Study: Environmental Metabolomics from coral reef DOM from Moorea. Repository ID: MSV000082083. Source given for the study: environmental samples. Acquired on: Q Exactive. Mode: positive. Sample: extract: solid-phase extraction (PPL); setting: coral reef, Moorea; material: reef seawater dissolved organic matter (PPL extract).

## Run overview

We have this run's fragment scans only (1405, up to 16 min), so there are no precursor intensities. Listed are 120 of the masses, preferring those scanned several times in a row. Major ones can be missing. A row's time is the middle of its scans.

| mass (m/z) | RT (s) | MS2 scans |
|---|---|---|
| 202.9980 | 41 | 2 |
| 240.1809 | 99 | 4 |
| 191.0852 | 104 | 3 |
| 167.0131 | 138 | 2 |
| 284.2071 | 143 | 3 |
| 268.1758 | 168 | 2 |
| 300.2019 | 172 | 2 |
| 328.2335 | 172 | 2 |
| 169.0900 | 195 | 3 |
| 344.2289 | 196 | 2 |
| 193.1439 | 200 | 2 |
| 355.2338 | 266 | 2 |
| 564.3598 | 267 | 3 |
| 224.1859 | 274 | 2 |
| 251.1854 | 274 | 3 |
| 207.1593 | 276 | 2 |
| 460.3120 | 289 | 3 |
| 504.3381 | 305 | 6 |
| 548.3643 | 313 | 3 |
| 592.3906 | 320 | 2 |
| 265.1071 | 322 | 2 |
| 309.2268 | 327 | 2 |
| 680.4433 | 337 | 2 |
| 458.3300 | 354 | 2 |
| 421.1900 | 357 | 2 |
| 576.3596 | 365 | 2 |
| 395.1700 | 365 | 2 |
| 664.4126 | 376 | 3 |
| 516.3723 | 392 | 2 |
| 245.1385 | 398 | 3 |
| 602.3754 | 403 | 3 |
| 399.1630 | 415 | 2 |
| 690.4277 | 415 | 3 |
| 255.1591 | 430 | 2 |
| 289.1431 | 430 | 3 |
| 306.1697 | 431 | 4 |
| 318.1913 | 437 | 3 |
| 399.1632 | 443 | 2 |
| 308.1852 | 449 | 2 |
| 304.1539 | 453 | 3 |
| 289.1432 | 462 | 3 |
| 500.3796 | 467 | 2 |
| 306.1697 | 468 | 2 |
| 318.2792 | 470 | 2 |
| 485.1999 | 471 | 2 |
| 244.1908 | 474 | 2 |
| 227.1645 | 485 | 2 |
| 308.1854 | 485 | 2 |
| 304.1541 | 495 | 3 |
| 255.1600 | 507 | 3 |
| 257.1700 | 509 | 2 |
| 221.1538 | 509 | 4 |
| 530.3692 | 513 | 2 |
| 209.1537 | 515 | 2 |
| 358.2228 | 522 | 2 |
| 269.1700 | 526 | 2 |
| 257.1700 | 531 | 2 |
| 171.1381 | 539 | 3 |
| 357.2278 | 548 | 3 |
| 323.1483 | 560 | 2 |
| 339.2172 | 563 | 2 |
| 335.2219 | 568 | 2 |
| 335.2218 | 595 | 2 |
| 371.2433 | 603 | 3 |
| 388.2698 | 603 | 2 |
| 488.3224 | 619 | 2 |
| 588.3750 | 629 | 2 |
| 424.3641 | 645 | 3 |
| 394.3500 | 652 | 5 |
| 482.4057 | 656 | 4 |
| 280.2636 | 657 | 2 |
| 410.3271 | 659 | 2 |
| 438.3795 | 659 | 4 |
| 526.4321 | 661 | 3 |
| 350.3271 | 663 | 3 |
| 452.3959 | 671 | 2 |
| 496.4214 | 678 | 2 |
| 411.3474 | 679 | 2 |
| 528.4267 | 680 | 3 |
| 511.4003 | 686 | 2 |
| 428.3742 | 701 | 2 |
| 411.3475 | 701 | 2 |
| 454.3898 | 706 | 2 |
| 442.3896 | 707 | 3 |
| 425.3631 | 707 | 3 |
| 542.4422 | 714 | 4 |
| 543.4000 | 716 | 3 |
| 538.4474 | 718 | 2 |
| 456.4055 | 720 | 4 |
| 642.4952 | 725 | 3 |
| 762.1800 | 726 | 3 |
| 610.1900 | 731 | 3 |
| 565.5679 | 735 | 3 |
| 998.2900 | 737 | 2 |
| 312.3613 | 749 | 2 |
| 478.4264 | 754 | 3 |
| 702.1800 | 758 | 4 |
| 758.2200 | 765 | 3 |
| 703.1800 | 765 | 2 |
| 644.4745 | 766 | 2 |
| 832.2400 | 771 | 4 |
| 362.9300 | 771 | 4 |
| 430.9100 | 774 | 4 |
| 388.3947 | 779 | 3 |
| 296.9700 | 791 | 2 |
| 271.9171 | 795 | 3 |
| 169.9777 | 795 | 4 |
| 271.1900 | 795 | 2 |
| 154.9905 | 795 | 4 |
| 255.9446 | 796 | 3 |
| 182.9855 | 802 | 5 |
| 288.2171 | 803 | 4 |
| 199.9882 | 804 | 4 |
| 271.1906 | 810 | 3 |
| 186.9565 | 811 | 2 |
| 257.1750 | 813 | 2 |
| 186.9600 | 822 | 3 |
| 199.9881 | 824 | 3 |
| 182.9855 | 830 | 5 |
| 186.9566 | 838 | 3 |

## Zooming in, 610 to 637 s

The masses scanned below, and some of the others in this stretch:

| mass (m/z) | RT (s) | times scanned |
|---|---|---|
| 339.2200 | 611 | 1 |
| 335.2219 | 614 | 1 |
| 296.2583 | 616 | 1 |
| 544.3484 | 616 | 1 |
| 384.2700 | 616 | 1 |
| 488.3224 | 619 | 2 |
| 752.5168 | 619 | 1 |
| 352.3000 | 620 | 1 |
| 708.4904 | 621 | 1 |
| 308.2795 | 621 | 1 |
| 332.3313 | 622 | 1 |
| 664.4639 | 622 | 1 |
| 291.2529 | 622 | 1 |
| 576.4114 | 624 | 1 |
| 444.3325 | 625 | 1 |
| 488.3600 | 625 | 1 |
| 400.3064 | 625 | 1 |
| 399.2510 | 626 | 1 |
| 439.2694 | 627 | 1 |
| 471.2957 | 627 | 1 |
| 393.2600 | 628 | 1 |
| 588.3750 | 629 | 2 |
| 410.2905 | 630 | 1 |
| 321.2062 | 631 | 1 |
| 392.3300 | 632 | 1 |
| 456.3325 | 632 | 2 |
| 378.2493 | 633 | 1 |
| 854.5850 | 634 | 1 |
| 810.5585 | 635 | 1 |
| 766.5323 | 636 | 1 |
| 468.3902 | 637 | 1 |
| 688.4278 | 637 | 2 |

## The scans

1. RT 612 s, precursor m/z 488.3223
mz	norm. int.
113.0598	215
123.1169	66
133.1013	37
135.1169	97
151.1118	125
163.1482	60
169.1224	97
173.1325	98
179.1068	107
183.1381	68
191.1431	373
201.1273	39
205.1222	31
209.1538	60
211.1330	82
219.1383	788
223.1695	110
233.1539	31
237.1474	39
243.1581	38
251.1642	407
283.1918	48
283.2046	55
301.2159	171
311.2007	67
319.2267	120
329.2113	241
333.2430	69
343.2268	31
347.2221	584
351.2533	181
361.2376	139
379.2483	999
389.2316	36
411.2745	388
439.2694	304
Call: C25H46NO8+; most likely C25H42O8 as [M+NH4]+. No structure assigned. (p = 0.99).
Peaks:
439.2694 = C24H39O7+
411.2745 = C23H39O6+
379.2483 = C22H35O5+
361.2376 = C22H33O4+
351.2533 = C21H35O4+
283.1918 = C16H27O4+
251.1642 = C15H23O3+
223.1695 = C14H23O2+
219.1383 = C14H19O2+
211.1330 = C12H19O3+
209.1538 = C13H21O2+
191.1431 = C13H19O+
183.1381 = C11H19O2+
179.1068 = C11H15O2+
173.1325 = C13H17+
169.1224 = C10H17O2+
163.1482 = C12H19+
151.1118 = C10H15O+
135.1169 = C10H15+
123.1169 = C9H15+
113.0598 = C6H9O2+

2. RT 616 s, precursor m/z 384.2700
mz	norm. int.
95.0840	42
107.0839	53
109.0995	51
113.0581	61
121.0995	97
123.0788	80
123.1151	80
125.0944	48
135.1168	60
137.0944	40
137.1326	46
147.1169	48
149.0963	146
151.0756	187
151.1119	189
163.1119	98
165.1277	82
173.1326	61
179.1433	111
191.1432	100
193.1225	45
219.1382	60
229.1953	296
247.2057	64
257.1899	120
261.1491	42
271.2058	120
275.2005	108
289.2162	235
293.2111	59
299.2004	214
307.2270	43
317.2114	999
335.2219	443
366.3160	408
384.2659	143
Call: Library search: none. Formula: undetermined. Low-mass fragments fit 173.1326 C13H17+, 165.1277 C11H17O+, 163.1119 C11H15O+, 151.1119 C10H15O+, 149.0963 C10H13O+, 135.1168 C10H15+.

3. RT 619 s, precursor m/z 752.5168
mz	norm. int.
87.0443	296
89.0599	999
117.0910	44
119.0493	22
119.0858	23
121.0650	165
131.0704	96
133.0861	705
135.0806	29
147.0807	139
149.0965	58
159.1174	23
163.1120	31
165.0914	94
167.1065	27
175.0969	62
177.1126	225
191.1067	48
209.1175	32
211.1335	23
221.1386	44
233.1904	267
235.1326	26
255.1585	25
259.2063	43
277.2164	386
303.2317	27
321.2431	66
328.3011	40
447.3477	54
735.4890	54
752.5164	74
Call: Tentatively CC(C)(C)CC(C)(C)c1ccc(OCCOCCOCCOCCOCCOCCOCCOCCOCCOCCOCCOCCO)cc1 (C38H70O13, [M+NH4]+). (p = 0.59). Likely class: Benzene and substituted derivatives.
Chance of each structure for C38H70O13 [M+NH4]+:
CC(C)(C)CC(C)(C)c1ccc(OCCOCCOCCOCCOCCOCCOCCOCCOCCOCCOCCOCCO)cc1 59%
CCCCCCCCc1ccc(OCCOCCOCCOCCOCCOCCOCCOCCOCCOCCOCCOCCO)cc1 8%
none of these 33%
Peaks:
752.5164 = C38H74NO13+ (precursor)
735.4890 = C38H71O13+
328.3011 = C23H38N+
321.2431 = C20H33O3+
277.2164 = C18H29O2+
259.2063 = C18H27O+
233.1904 = C16H25O+
221.1386 = C10H21O5+
191.1067 = C12H15O2+
177.1126 = C8H17O4+
175.0969 = C8H15O4+
165.0914 = C10H13O2+
149.0965 = C10H13O+
147.0807 = C10H11O+
133.0861 = C6H13O3+
131.0704 = C6H11O3+
121.0650 = C8H9O+
117.0910 = C6H13O2+
89.0599 = C4H9O2+
87.0443 = C4H7O2+

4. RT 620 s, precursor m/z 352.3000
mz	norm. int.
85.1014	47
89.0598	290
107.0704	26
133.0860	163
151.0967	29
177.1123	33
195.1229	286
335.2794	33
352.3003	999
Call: Ion formula probably C25H38N+. May be an in-source fragment.

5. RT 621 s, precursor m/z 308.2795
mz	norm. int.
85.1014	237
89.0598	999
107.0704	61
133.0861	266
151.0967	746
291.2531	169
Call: [M+NH4]+ of C16H34O4; a weak lead is 2-[2-(2-decoxyethoxy)ethoxy]ethanol, CCCCCCCCCCOCCOCCOCCO or something close to it. (p = 0.56). Likely class: Organooxygen compounds.
Peaks:
291.2531 = C16H35O4+
151.0967 = C6H15O4+
107.0704 = C4H11O3+
85.1014 = C6H13+

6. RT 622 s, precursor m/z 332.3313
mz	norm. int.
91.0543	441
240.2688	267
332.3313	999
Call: [M]+ of C23H42N: Benzyl-dimethyl-tetradecylammonium, CCCCCCCCCCCCCC[N+](C)(C)Cc1ccccc1, or an isomer much like it. (p = 0.97). Likely class: Benzene and substituted derivatives.
Peaks:
332.3313 = C23H42N+ (precursor)
240.2688 = C16H34N+
91.0543 = C7H7+

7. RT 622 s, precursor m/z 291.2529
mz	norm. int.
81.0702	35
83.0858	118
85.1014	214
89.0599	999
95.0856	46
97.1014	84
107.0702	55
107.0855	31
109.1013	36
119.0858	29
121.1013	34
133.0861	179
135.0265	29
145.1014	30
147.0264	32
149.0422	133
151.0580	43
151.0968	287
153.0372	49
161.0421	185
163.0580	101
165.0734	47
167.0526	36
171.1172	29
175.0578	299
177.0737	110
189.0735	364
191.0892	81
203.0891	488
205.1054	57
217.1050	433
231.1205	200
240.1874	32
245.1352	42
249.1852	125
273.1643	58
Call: Comes out with scan 5, and together they fit one molecule, C16H34O4, as [M+NH4]+ there and [M+H]+ here. [M+H]+ of C16H34O4; a weak lead is 2-[2-(2-decoxyethoxy)ethoxy]ethanol, CCCCCCCCCCOCCOCCOCCO or something close to it.

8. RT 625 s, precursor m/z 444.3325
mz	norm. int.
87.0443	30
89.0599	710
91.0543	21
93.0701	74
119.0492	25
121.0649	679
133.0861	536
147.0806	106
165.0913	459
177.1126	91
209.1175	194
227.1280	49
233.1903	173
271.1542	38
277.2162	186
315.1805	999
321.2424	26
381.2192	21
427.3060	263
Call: Likely CC(C)(C)CC(C)(C)c1ccc(OCCOCCOCCOCCOCCO)cc1 (C24H42O6, [M+NH4]+). (p = 0.77). Likely class: Benzene and substituted derivatives.
Chance of each structure for C24H42O6 [M+NH4]+:
CC(C)(C)CC(C)(C)c1ccc(OCCOCCOCCOCCOCCO)cc1 77%
none of these 23%
Peaks:
427.3060 = C24H43O6+
315.1805 = C16H27O6+ (*c1ccc(OCCOCCOCCOCCOCCO)cc1)
233.1903 = C16H25O+ (*CCOc1ccc(C(C)(C)CC(C)(C)C)cc1)
227.1280 = C12H19O4+
209.1175 = C12H17O3+
165.0913 = C10H13O2+
147.0806 = C10H11O+
121.0649 = C8H9O+
93.0701 = C7H9+

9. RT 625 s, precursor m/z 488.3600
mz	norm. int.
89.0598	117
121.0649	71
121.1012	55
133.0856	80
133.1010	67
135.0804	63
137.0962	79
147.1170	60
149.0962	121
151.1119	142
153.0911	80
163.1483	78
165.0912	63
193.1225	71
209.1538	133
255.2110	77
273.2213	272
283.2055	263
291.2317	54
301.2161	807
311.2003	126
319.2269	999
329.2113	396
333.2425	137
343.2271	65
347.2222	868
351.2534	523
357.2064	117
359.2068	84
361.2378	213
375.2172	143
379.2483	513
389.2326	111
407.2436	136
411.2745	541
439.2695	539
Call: Ion formula probably C26H50NO7+. A better scan would help confirm this. Some main peaks are unassigned, so the spectrum may be mixed.

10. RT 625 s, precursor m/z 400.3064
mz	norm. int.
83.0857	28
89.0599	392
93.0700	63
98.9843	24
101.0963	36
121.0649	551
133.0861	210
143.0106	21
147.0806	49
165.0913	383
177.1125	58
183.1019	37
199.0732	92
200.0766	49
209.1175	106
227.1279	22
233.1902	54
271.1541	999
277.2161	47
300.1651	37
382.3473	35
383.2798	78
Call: Likely Triton X-45(n=4), CC(C)(C)CC(C)(C)c1ccc(OCCOCCOCCOCCO)cc1 (C22H38O5, [M+NH4]+). (p = 0.78). Likely class: Benzene and substituted derivatives.
Chance of each structure for C22H38O5 [M+NH4]+:
Triton X-45(n=4), CC(C)(C)CC(C)(C)c1ccc(OCCOCCOCCOCCO)cc1 78%
none of these 22%
Peaks:
383.2798 = C22H39O5+
271.1541 = C14H23O5+ (*c1ccc(OCCOCCOCCOCCO)cc1)
209.1175 = C12H17O3+
165.0913 = C10H13O2+
147.0806 = C10H11O+
121.0649 = C8H9O+
93.0700 = C7H9+

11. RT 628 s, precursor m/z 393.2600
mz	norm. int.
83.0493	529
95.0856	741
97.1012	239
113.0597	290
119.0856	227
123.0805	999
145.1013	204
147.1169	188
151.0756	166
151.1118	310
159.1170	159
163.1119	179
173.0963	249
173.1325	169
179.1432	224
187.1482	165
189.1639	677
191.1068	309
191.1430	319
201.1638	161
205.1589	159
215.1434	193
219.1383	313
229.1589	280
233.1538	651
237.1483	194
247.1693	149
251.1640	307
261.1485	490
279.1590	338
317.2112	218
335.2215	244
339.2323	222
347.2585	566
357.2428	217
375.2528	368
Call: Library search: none. Formula: undetermined. Low-mass fragments fit 173.1325 C13H17+, 163.1119 C11H15O+, 159.1170 C12H15+, 151.1118 C10H15O+, 147.1169 C11H15+, 145.1013 C11H13+, 123.0805 C8H11O+, 119.0856 C9H11+, 113.0597 C6H9O2+, 97.1012 C7H13+, 95.0856 C7H11+, 83.0493 C5H7O+.

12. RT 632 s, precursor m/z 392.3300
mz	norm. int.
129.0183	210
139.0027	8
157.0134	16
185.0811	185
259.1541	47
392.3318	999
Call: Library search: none. Formula: undetermined. Low-mass fragments fit 157.0134 C6H5O5+, 129.0183 C5H5O4+.

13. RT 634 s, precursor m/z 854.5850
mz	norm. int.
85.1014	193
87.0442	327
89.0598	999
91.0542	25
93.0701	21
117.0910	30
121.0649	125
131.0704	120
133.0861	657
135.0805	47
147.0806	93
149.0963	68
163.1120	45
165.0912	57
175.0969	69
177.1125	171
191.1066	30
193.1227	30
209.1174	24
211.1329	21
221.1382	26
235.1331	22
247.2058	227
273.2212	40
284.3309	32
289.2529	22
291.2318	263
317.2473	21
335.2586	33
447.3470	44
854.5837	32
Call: [M+NH4]+ of C43H80O15; a weak lead is CCCCCCCCCc1ccc(OCCOCCOCCOCCOCCOCCOCCOCCOCCOCCOCCOCCOCCOCCO)cc1 or something close to it. (p = 0.52).
Chance of each structure for C43H80O15 [M+NH4]+:
CCCCCCCCCc1ccc(OCCOCCOCCOCCOCCOCCOCCOCCOCCOCCOCCOCCOCCOCCO)cc1 33%
CCC(C)CCC(CC)c1ccc(OCCOCCOCCOCCOCCOCCOCCOCCOCCOCCOCCOCCOCCOCCO)cc1 6%
CCCCCCC(C)(C)c1ccc(OCCOCCOCCOCCOCCOCCOCCOCCOCCOCCOCCOCCOCCOCCO)cc1 4%
none of these 57%
Peaks:
854.5837 = C43H84NO15+ (precursor)
447.3470 = C28H47O4+
291.2318 = C19H31O2+
247.2058 = C17H27O+
177.1125 = C8H17O4+
175.0969 = C8H15O4+
165.0912 = C10H13O2+
163.1120 = C11H15O+
149.0963 = C10H13O+
147.0806 = C10H11O+
135.0805 = C9H11O+
133.0861 = C6H13O3+
131.0704 = C6H11O3+
121.0649 = C8H9O+
89.0598 = C4H9O2+
87.0442 = C4H7O2+
85.1014 = C6H13+

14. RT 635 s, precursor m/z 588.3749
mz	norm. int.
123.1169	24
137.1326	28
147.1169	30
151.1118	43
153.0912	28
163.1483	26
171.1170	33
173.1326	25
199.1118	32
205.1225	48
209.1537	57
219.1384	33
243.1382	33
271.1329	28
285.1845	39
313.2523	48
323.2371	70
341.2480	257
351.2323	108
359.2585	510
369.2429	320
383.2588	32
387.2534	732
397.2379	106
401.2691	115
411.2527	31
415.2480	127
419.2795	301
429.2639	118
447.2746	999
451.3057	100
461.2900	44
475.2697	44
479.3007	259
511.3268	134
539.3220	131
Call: C30H54NO10+; most likely C30H50O10 as [M+NH4]+. No structure assigned. Some main peaks are unassigned, so the spectrum may be mixed.

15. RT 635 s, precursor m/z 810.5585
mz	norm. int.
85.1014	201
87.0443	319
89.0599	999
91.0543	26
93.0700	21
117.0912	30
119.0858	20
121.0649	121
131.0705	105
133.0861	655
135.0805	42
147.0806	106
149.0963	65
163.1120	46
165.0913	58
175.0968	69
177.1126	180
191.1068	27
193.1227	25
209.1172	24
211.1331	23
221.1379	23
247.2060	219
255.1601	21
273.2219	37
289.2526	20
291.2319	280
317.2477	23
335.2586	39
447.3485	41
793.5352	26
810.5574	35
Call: [M+NH4]+ of C41H76O14; a weak lead is CCCCCCCCCc1ccc(OCCOCCOCCOCCOCCOCCOCCOCCOCCOCCOCCOCCOCCO)cc1 or something close to it. (p = 0.52). Likely class: Phenol ethers.
Chance of each structure for C41H76O14 [M+NH4]+:
CCCCCCCCCc1ccc(OCCOCCOCCOCCOCCOCCOCCOCCOCCOCCOCCOCCOCCO)cc1 23%
CCCCCCC(C)(C)c1ccc(OCCOCCOCCOCCOCCOCCOCCOCCOCCOCCOCCOCCOCCO)cc1 5%
CCC(C)CCC(CC)c1ccc(OCCOCCOCCOCCOCCOCCOCCOCCOCCOCCOCCOCCOCCO)cc1 5%
CCCCCC(C)(CC)c1ccc(OCCOCCOCCOCCOCCOCCOCCOCCOCCOCCOCCOCCOCCO)cc1 3%
none of these 64%
Peaks:
810.5574 = C41H80NO14+ (precursor)
291.2319 = C19H31O2+
247.2060 = C17H27O+
177.1126 = C8H17O4+
175.0968 = C8H15O4+
165.0913 = C10H13O2+
163.1120 = C11H15O+
149.0963 = C10H13O+
147.0806 = C10H11O+
135.0805 = C9H11O+
133.0861 = C6H13O3+
131.0705 = C6H11O3+
121.0649 = C8H9O+
89.0599 = C4H9O2+
87.0443 = C4H7O2+
85.1014 = C6H13+

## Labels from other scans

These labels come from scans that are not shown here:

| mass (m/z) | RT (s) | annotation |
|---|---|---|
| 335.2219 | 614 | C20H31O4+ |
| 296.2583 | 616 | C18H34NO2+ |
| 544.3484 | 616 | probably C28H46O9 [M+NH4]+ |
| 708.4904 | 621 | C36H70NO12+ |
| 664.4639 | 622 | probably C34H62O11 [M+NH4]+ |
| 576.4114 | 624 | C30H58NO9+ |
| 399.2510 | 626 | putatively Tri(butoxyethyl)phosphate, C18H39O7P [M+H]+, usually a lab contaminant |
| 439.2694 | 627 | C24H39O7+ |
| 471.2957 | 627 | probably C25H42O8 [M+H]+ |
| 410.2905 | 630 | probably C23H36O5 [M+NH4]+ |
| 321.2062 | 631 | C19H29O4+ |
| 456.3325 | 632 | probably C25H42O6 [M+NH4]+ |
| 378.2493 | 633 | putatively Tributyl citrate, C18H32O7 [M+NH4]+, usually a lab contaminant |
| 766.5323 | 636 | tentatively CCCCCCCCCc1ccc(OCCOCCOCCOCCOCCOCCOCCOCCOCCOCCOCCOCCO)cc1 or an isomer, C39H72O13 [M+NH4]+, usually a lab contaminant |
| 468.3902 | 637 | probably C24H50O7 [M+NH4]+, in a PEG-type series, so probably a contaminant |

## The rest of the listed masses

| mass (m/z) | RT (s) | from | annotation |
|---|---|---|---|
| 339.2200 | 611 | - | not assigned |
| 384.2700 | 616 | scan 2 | not assigned |
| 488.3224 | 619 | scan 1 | probably C25H42O8 [M+NH4]+ |
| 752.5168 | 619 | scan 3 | tentatively CC(C)(C)CC(C)(C)c1ccc(OCCOCCOCCOCCOCCOCCOCCOCCOCCOCCOCCOCCO)cc1, C38H70O13 [M+NH4]+, usually a lab contaminant |
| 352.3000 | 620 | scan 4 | tentatively C25H38N+ |
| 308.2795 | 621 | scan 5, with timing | probably [M+NH4]+ of the molecule that gives 291.2529 (tentatively 2-[2-(2-decoxyethoxy)ethoxy]ethanol or an isomer), usually a lab contaminant |
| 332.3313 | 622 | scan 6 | Benzyl-dimethyl-tetradecylammonium or an isomer, C23H42N [M]+, usually a lab contaminant |
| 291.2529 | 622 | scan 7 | tentatively 2-[2-(2-decoxyethoxy)ethoxy]ethanol or an isomer, C16H34O4 [M+H]+, usually a lab contaminant |
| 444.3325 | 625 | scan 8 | likely CC(C)(C)CC(C)(C)c1ccc(OCCOCCOCCOCCOCCO)cc1, C24H42O6 [M+NH4]+, usually a lab contaminant |
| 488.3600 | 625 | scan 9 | tentatively C26H50NO7+ (the spectrum may be mixed) |
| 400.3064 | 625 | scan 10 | likely Triton X-45(n=4), C22H38O5 [M+NH4]+, usually a lab contaminant |
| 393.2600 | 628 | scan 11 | not assigned |
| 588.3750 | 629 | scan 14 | probably C30H50O10 [M+NH4]+ (the spectrum may be mixed) |
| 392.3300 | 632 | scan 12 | not assigned |
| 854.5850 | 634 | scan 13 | tentatively CCCCCCCCCc1ccc(OCCOCCOCCOCCOCCOCCOCCOCCOCCOCCOCCOCCOCCOCCO)cc1 or an isomer, C43H80O15 [M+NH4]+, usually a lab contaminant |
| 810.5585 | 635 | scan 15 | tentatively CCCCCCCCCc1ccc(OCCOCCOCCOCCOCCOCCOCCOCCOCCOCCOCCOCCOCCO)cc1 or an isomer, C41H76O14 [M+NH4]+, usually a lab contaminant |
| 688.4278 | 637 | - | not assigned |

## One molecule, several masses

- At 622 s, 2 masses probably come from one molecule, tentatively 2-[2-(2-decoxyethoxy)ethoxy]ethanol or an isomer (C16H34O4), usually a lab contaminant: 291.2529 [M+H]+ and 308.2795 [M+NH4]+.